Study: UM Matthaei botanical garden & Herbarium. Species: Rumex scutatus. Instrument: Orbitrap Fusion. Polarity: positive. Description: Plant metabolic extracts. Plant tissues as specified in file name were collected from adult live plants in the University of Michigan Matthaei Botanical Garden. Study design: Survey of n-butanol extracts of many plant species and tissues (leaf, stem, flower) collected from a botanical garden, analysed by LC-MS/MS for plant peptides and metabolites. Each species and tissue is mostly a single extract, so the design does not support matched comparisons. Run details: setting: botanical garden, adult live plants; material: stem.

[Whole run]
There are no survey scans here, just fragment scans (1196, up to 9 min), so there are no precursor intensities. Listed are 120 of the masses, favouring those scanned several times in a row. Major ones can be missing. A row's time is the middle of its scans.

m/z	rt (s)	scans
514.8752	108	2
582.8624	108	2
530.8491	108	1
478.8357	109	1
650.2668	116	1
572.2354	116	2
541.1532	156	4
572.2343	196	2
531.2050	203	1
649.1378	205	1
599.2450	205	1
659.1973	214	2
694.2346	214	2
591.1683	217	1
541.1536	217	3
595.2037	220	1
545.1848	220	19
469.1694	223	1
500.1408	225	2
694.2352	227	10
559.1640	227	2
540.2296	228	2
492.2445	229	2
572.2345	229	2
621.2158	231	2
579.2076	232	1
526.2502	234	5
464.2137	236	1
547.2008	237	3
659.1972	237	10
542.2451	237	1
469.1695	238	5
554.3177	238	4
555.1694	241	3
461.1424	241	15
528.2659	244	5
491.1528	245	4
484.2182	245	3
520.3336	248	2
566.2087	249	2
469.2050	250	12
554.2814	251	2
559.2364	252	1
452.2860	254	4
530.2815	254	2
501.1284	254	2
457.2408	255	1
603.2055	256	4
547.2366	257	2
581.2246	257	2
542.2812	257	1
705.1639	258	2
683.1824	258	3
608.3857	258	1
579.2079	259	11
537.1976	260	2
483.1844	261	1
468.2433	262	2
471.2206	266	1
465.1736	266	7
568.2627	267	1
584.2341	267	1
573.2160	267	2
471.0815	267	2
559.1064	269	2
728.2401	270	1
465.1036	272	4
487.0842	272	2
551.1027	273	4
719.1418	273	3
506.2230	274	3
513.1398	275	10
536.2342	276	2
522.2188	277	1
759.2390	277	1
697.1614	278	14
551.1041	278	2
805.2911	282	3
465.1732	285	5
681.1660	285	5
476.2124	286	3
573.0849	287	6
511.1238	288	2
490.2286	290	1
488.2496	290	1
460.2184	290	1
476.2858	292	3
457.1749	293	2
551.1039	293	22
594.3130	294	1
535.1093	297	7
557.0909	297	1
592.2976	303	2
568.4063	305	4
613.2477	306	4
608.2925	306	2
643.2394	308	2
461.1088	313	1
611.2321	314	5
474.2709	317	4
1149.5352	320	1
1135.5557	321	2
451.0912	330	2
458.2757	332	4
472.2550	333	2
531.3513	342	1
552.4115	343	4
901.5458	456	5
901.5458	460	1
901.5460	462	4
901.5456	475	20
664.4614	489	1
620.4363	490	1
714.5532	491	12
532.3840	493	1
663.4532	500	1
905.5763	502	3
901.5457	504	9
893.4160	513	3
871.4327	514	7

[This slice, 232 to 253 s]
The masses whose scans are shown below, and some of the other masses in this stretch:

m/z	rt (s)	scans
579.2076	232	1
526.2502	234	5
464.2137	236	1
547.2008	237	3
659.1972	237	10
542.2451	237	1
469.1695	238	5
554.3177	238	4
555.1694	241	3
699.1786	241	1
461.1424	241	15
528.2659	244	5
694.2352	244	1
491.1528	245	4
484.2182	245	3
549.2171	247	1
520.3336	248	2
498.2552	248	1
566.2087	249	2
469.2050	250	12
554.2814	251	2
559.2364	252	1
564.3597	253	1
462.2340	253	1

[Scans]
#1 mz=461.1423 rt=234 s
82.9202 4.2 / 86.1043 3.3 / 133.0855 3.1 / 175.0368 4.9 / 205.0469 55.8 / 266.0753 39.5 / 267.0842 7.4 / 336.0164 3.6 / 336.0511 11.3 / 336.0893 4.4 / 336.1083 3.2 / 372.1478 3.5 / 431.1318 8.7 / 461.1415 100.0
C21H26NaO10+; most likely C21H26O10 as [M+Na]+. No structure assigned.
Possible structures for C21H26O10 [M+Na]+ (probability): COc1cc(C(=O)C(CO)Oc2c(OC)cc(C(O)C(O)CO)cc2OC)ccc1O (in silico) 23% | something else 77%
Peaks: m/z 133.0855 C6H13O3+ | m/z 175.0368 C8H8NaO3+ | m/z 205.0469 C9H10NaO4+ | m/z 266.0753 C11H15NaO6+• | m/z 267.0842 C11H16NaO6+ | m/z 431.1318 C20H24NaO9+ (CH2O lost) | m/z 461.1415 C21H26NaO10+ precursor

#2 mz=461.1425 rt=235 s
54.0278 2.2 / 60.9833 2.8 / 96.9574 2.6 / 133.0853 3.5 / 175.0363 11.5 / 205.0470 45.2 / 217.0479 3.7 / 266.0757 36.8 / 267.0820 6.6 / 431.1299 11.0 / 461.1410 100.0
C21H26NaO10+; most likely C21H26O10 as [M+Na]+. No structure assigned.
Possible structures for C21H26O10 [M+Na]+ (probability): COc1cc(C(=O)C(CO)Oc2c(OC)cc(C(O)C(O)CO)cc2OC)ccc1O (in silico) 23% | something else 77%
Peaks: m/z 133.0853 C6H13O3+ | m/z 175.0363 C8H8NaO3+ | m/z 205.0470 C9H10NaO4+ | m/z 217.0479 C10H10NaO4+ | m/z 266.0757 C11H15NaO6+• | m/z 431.1299 C20H24NaO9+ (CH2O lost) | m/z 461.1410 C21H26NaO10+ precursor

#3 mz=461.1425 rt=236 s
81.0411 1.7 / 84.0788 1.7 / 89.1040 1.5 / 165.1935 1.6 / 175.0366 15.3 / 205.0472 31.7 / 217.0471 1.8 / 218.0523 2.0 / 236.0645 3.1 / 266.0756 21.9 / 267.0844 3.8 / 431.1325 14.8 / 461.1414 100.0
C21H26NaO10+; most likely C21H26O10 as [M+Na]+. No structure assigned.
Possible structures for C21H26O10 [M+Na]+ (probability): COc1cc(C(=O)C(CO)Oc2c(OC)cc(C(O)C(O)CO)cc2OC)ccc1O (in silico) 10% | something else 90%
Peaks: m/z 175.0366 C8H8NaO3+ | m/z 205.0472 C9H10NaO4+ | m/z 217.0471 C10H10NaO4+ | m/z 266.0756 C11H15NaO6+• | m/z 267.0844 C11H16NaO6+ | m/z 431.1325 C20H24NaO9+ (CH2O lost) | m/z 461.1414 C21H26NaO10+ precursor

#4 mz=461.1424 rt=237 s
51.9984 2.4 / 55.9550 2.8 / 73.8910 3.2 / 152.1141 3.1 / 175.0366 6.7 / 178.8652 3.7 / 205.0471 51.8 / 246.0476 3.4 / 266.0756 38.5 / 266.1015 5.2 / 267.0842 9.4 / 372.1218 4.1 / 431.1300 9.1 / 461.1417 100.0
C21H26NaO10+; most likely C21H26O10 as [M+Na]+. No structure assigned.
Possible structures for C21H26O10 [M+Na]+ (probability): COc1cc(C(=O)C(CO)Oc2c(OC)cc(C(O)C(O)CO)cc2OC)ccc1O (in silico) 23% | something else 77%
Peaks: m/z 175.0366 C8H8NaO3+ | m/z 205.0471 C9H10NaO4+ | m/z 266.0756 C11H15NaO6+• | m/z 267.0842 C11H16NaO6+ | m/z 431.1300 C20H24NaO9+ (CH2O lost) | m/z 461.1417 C21H26NaO10+ precursor

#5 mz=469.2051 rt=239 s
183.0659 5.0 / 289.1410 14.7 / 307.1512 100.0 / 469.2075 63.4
Tentatively CC(=CCC(COC1OC(CO)C(O)C(O)C1O)C(C)C(=O)O)CC1CC(C)C(=O)O1 or a related isomer (C21H34O10, [M+Na]+).
Possible structures for C21H34O10 [M+Na]+ (probability): CC(=CCC(COC1OC(CO)C(O)C(O)C1O)C(C)C(=O)O)CC1CC(C)C(=O)O1 23% | something else 77%
Peaks: m/z 183.0659 C9H11O4+ | m/z 289.1410 C15H22NaO4+ | m/z 307.1512 C15H24NaO5+ | m/z 469.2075 C21H34NaO10+ precursor

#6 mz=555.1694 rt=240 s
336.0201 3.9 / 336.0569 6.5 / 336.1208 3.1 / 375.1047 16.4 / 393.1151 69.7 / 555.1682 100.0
Best ion formula, uncertain: C23H32NaO14+.
Peaks: m/z 375.1047 C17H20NaO8+ | m/z 393.1151 C17H22NaO9+ | m/z 555.1682 C23H32NaO14+ precursor

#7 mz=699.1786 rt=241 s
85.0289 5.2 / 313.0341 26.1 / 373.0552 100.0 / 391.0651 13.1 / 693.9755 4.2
Ranked ion formulas (unconfirmed): C30H35O19+, score 0.70. Top candidate: [M+H]+ of C30H34O19. If C30H35O19+: fragment formulas: 391.0651 C18H15O10+, 373.0552 C18H13O9+, 313.0341 C16H9O7+, 85.0289 C4H5O2+. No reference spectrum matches.

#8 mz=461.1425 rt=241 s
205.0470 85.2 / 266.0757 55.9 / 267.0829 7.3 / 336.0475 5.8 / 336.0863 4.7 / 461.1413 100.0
C21H26NaO10+; most likely C21H26O10 as [M+Na]+. No structure assigned.
Possible structures for C21H26O10 [M+Na]+ (probability): COc1cc(C(=O)C(CO)Oc2c(OC)cc(C(O)C(O)CO)cc2OC)ccc1O (in silico) 23% | something else 77%
Peaks: m/z 205.0470 C9H10NaO4+ | m/z 266.0757 C11H15NaO6+• | m/z 267.0829 C11H16NaO6+ | m/z 461.1413 C21H26NaO10+ precursor

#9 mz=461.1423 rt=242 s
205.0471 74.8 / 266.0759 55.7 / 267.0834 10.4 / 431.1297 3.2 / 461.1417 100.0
C21H26NaO10+; most likely C21H26O10 as [M+Na]+. No structure assigned.
Possible structures for C21H26O10 [M+Na]+ (probability): COc1cc(C(=O)C(CO)Oc2c(OC)cc(C(O)C(O)CO)cc2OC)ccc1O (in silico) 23% | something else 77%
Peaks: m/z 205.0471 C9H10NaO4+ | m/z 266.0759 C11H15NaO6+• | m/z 267.0834 C11H16NaO6+ | m/z 431.1297 C20H24NaO9+ (CH2O lost) | m/z 461.1417 C21H26NaO10+ precursor

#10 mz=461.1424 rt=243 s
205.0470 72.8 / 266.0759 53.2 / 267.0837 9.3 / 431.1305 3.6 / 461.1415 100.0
C21H26NaO10+; most likely C21H26O10 as [M+Na]+. No structure assigned.
Possible structures for C21H26O10 [M+Na]+ (probability): COc1cc(C(=O)C(CO)Oc2c(OC)cc(C(O)C(O)CO)cc2OC)ccc1O (in silico) 23% | something else 77%
Peaks: m/z 205.0470 C9H10NaO4+ | m/z 266.0759 C11H15NaO6+• | m/z 267.0837 C11H16NaO6+ | m/z 431.1305 C20H24NaO9+ (CH2O lost) | m/z 461.1415 C21H26NaO10+ precursor

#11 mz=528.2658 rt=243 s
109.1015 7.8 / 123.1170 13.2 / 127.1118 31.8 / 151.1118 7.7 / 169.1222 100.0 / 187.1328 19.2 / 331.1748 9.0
C22H42NO13+; most likely C22H38O13 as [M+NH4]+. No structure assigned.
Peaks: m/z 109.1015 C8H13+ | m/z 123.1170 C9H15+ | m/z 127.1118 C8H15O+ | m/z 151.1118 C10H15O+ | m/z 169.1222 C10H17O2+ | m/z 187.1328 C10H19O3+ | m/z 331.1748 C16H27O7+

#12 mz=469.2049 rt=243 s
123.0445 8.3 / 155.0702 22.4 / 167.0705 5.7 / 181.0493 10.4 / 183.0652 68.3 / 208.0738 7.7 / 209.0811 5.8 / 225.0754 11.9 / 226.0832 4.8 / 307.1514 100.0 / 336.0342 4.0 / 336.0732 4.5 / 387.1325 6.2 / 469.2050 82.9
C21H34NaO10+; most likely C21H34O10 as [M+Na]+. No structure assigned. A better scan would help confirm this.
Peaks: m/z 123.0445 C7H7O2+ | m/z 155.0702 C8H11O3+ | m/z 167.0705 C9H11O3+ | m/z 181.0493 C9H9O4+ | m/z 183.0652 C9H11O4+ | m/z 209.0811 C11H13O4+ | m/z 225.0754 C11H13O5+ | m/z 307.1514 C15H24NaO5+ | m/z 469.2050 C21H34NaO10+ precursor

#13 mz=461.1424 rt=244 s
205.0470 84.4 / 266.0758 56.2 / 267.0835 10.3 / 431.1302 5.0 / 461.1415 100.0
C21H26NaO10+; most likely C21H26O10 as [M+Na]+. No structure assigned.
Possible structures for C21H26O10 [M+Na]+ (probability): COc1cc(C(=O)C(CO)Oc2c(OC)cc(C(O)C(O)CO)cc2OC)ccc1O (in silico) 23% | something else 77%
Peaks: m/z 205.0470 C9H10NaO4+ | m/z 266.0758 C11H15NaO6+• | m/z 267.0835 C11H16NaO6+ | m/z 431.1302 C20H24NaO9+ (CH2O lost) | m/z 461.1415 C21H26NaO10+ precursor

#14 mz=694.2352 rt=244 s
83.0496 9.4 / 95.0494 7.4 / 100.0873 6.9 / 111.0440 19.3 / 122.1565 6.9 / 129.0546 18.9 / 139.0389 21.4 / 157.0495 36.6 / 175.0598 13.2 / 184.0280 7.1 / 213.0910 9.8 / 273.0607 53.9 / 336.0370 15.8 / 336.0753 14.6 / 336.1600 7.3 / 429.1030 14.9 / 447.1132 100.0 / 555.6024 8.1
C32H40NO16+; most likely C32H36O16 as [M+NH4]+. No structure assigned.
Peaks: m/z 83.0496 C5H7O+ | m/z 95.0494 C6H7O+ | m/z 111.0440 C6H7O2+ | m/z 129.0546 C6H9O3+ | m/z 139.0389 C7H7O3+ | m/z 157.0495 C7H9O4+ | m/z 175.0598 C7H11O5+ | m/z 213.0910 C14H13O2+ | m/z 273.0607 C11H13O8+ | m/z 336.0370 C14H10NO9+ | m/z 336.1600 C21H22NO3+ | m/z 429.1030 C18H21O12+ | m/z 447.1132 C18H23O13+

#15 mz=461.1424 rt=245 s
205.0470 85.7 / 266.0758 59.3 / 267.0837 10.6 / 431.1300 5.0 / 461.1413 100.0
C21H26NaO10+; most likely C21H26O10 as [M+Na]+. No structure assigned.
Possible structures for C21H26O10 [M+Na]+ (probability): COc1cc(C(=O)C(CO)Oc2c(OC)cc(C(O)C(O)CO)cc2OC)ccc1O (in silico) 23% | something else 77%
Peaks: m/z 205.0470 C9H10NaO4+ | m/z 266.0758 C11H15NaO6+• | m/z 267.0837 C11H16NaO6+ | m/z 431.1300 C20H24NaO9+ (CH2O lost) | m/z 461.1413 C21H26NaO10+ precursor

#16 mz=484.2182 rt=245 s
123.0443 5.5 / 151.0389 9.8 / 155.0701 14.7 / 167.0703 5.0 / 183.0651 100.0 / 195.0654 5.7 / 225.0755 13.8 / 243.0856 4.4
C23H34NO10+; most likely C23H30O10 as [M+NH4]+. No structure assigned.
Peaks: m/z 123.0443 C7H7O2+ | m/z 151.0389 C8H7O3+ | m/z 155.0701 C8H11O3+ | m/z 167.0703 C9H11O3+ | m/z 183.0651 C9H11O4+ | m/z 195.0654 C10H11O4+ | m/z 225.0755 C11H13O5+ | m/z 243.0856 C11H15O6+

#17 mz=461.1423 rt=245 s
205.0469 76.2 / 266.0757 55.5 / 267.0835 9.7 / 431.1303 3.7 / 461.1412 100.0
C21H26NaO10+; most likely C21H26O10 as [M+Na]+. No structure assigned.
Possible structures for C21H26O10 [M+Na]+ (probability): COc1cc(C(=O)C(CO)Oc2c(OC)cc(C(O)C(O)CO)cc2OC)ccc1O (in silico) 23% | something else 77%
Peaks: m/z 205.0469 C9H10NaO4+ | m/z 266.0757 C11H15NaO6+• | m/z 267.0835 C11H16NaO6+ | m/z 431.1303 C20H24NaO9+ (CH2O lost) | m/z 461.1412 C21H26NaO10+ precursor

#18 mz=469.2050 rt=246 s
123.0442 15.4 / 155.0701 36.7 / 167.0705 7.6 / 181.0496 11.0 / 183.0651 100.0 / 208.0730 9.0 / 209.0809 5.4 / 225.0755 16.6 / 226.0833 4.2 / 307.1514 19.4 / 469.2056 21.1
C21H34NaO10+; most likely C21H34O10 as [M+Na]+. No structure assigned. A better scan would help confirm this.
Peaks: m/z 123.0442 C7H7O2+ | m/z 155.0701 C8H11O3+ | m/z 167.0705 C9H11O3+ | m/z 181.0496 C9H9O4+ | m/z 183.0651 C9H11O4+ | m/z 209.0809 C11H13O4+ | m/z 225.0755 C11H13O5+ | m/z 307.1514 C15H24NaO5+ | m/z 469.2056 C21H34NaO10+ precursor

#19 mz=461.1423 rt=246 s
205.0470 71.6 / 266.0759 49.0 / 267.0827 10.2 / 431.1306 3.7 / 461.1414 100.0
C21H26NaO10+; most likely C21H26O10 as [M+Na]+. No structure assigned.
Possible structures for C21H26O10 [M+Na]+ (probability): COc1cc(C(=O)C(CO)Oc2c(OC)cc(C(O)C(O)CO)cc2OC)ccc1O (in silico) 23% | something else 77%
Peaks: m/z 205.0470 C9H10NaO4+ | m/z 266.0759 C11H15NaO6+• | m/z 431.1306 C20H24NaO9+ (CH2O lost) | m/z 461.1414 C21H26NaO10+ precursor

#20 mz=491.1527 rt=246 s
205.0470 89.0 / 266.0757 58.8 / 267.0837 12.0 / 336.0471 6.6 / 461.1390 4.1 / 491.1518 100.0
C22H28NaO11+; most likely C22H28O11 as [M+Na]+. No structure assigned.
Possible structures for C22H28O11 [M+Na]+ (probability): COc1cc(C(=O)C(CO)Oc2c(OC)cc(C(O)C(O)CO)cc2OC)cc(OC)c1O (in silico) 19% | something else 81%
Peaks: m/z 205.0470 C9H10NaO4+ | m/z 266.0757 C11H15NaO6+• | m/z 267.0837 C11H16NaO6+ | m/z 491.1518 C22H28NaO11+ precursor

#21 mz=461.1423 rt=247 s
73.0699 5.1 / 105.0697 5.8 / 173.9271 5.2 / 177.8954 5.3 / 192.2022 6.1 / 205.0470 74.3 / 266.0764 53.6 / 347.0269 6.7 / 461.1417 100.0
Best ion formula, uncertain: C21H26NaO10+.
Peaks: m/z 105.0697 C8H9+ | m/z 205.0470 C9H10NaO4+ | m/z 266.0764 C11H15NaO6+• | m/z 461.1417 C21H26NaO10+ precursor

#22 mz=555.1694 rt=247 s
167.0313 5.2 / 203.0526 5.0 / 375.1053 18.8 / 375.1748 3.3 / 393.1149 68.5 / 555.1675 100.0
Ion formula C23H32NaO14+; adduct and structure open. A better scan would help confirm this.
Peaks: m/z 167.0313 C6H8NaO4+ | m/z 203.0526 C6H12NaO6+ | m/z 375.1053 C17H20NaO8+ | m/z 393.1149 C17H22NaO9+ | m/z 555.1675 C23H32NaO14+ precursor

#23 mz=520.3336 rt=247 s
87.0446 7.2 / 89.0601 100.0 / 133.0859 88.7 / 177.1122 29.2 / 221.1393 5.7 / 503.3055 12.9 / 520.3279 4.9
C22H46O12, seen as [M+NH4]+. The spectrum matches undecaethylene glycol, OCCOCCOCCOCCOCCOCCOCCOCCOCCOCCOCCO (MSI level 2). (Organooxygen compounds).
Peaks: m/z 87.0446 C4H7O2+ | m/z 89.0601 C4H9O2+ from *CCOCCO | m/z 133.0859 C6H13O3+ from *CCOCCOCCO | m/z 177.1122 C8H17O4+ from *CCOCCOCCOCCO | m/z 221.1393 C10H21O5+ from *CCOCCOCCOCCOCCO | m/z 503.3055 C22H47O12+ (NH3 lost) | m/z 520.3279 C22H50NO12+ precursor

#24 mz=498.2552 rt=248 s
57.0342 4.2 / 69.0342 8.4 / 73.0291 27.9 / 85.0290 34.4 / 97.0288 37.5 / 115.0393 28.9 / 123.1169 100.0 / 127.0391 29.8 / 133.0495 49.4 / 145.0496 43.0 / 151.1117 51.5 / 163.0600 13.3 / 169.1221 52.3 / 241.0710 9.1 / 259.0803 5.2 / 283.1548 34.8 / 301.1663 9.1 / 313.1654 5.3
C21H40NO12+; most likely C21H36O12 as [M+NH4]+. No structure assigned.
Peaks: m/z 57.0342 C3H5O+ | m/z 69.0342 C4H5O+ | m/z 73.0291 C3H5O2+ | m/z 85.0290 C4H5O2+ | m/z 97.0288 C5H5O2+ | m/z 115.0393 C5H7O3+ | m/z 123.1169 C9H15+ | m/z 127.0391 C6H7O3+ | m/z 133.0495 C5H9O4+ | m/z 145.0496 C6H9O4+ | m/z 151.1117 C10H15O+ | m/z 163.0600 C6H11O5+ | m/z 169.1221 C10H17O2+ | m/z 241.0710 C11H13O6+ | m/z 259.0803 C11H15O7+ | m/z 301.1663 C15H25O6+

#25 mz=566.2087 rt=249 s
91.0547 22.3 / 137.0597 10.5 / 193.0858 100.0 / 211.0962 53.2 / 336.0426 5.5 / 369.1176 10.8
C23H36NO15+; most likely C23H32O15 as [M+NH4]+. No structure assigned.
Peaks: m/z 91.0547 C7H7+ | m/z 137.0597 C8H9O2+ | m/z 193.0858 C11H13O3+ | m/z 211.0962 C11H15O4+ | m/z 336.0426 C7H14NO14+ | m/z 369.1176 C17H21O9+

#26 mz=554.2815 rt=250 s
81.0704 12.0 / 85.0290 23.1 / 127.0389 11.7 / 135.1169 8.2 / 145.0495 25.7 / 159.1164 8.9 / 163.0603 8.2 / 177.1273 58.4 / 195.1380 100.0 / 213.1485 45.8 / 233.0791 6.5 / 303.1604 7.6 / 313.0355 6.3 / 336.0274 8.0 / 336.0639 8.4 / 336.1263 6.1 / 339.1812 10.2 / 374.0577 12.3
C24H44NO13+; most likely C24H40O13 as [M+NH4]+. No structure assigned.
Peaks: m/z 81.0704 C6H9+ | m/z 85.0290 C4H5O2+ | m/z 127.0389 C6H7O3+ | m/z 135.1169 C10H15+ | m/z 145.0495 C6H9O4+ | m/z 159.1164 C12H15+ | m/z 163.0603 C6H11O5+ | m/z 177.1273 C12H17O+ | m/z 195.1380 C12H19O2+ | m/z 213.1485 C12H21O3+ | m/z 303.1604 C18H23O4+

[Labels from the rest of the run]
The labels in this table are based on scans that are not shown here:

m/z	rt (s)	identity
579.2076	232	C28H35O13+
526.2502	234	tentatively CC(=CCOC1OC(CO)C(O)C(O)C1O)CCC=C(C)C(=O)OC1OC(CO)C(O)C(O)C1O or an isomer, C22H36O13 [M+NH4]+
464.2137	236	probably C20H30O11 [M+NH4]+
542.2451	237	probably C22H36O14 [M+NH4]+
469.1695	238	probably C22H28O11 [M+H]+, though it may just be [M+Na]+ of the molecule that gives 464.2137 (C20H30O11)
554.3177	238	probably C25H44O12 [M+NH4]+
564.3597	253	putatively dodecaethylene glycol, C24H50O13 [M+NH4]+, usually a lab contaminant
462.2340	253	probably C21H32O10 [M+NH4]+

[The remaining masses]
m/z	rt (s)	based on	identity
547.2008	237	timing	probably [M+Na]+ of the molecule that gives 542.2451 (C22H36O14)
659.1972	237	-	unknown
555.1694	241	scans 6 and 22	tentatively C23H32NaO14+
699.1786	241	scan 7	unknown
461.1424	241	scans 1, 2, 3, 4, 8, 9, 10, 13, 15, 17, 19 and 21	probably C21H26O10 [M+Na]+
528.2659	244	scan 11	probably C22H38O13 [M+NH4]+
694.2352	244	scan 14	probably C32H36O16 [M+NH4]+
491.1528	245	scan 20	probably C22H28O11 [M+Na]+
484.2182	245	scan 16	probably C23H30O10 [M+NH4]+
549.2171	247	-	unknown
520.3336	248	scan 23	putatively undecaethylene glycol, C22H46O12 [M+NH4]+, usually a lab contaminant
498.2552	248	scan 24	probably C21H36O12 [M+NH4]+
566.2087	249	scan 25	probably C23H32O15 [M+NH4]+
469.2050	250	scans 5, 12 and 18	tentatively CC(=CCC(COC1OC(CO)C(O)C(O)C1O)C(C)C(=O)O)CC1CC(C)C(=O)O1 or an isomer, C21H34O10 [M+Na]+
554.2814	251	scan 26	probably C24H40O13 [M+NH4]+
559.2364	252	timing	probably [M+Na]+ of the molecule that gives 554.2814 (C24H40O13)

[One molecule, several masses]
- At 237 s, 2 masses probably come from one molecule, C22H36O14: 542.2451 [M+NH4]+ and 547.2008 [M+Na]+.
- At 251 s, 2 masses probably come from one molecule, C24H40O13: 554.2814 [M+NH4]+ and 559.2364 [M+Na]+.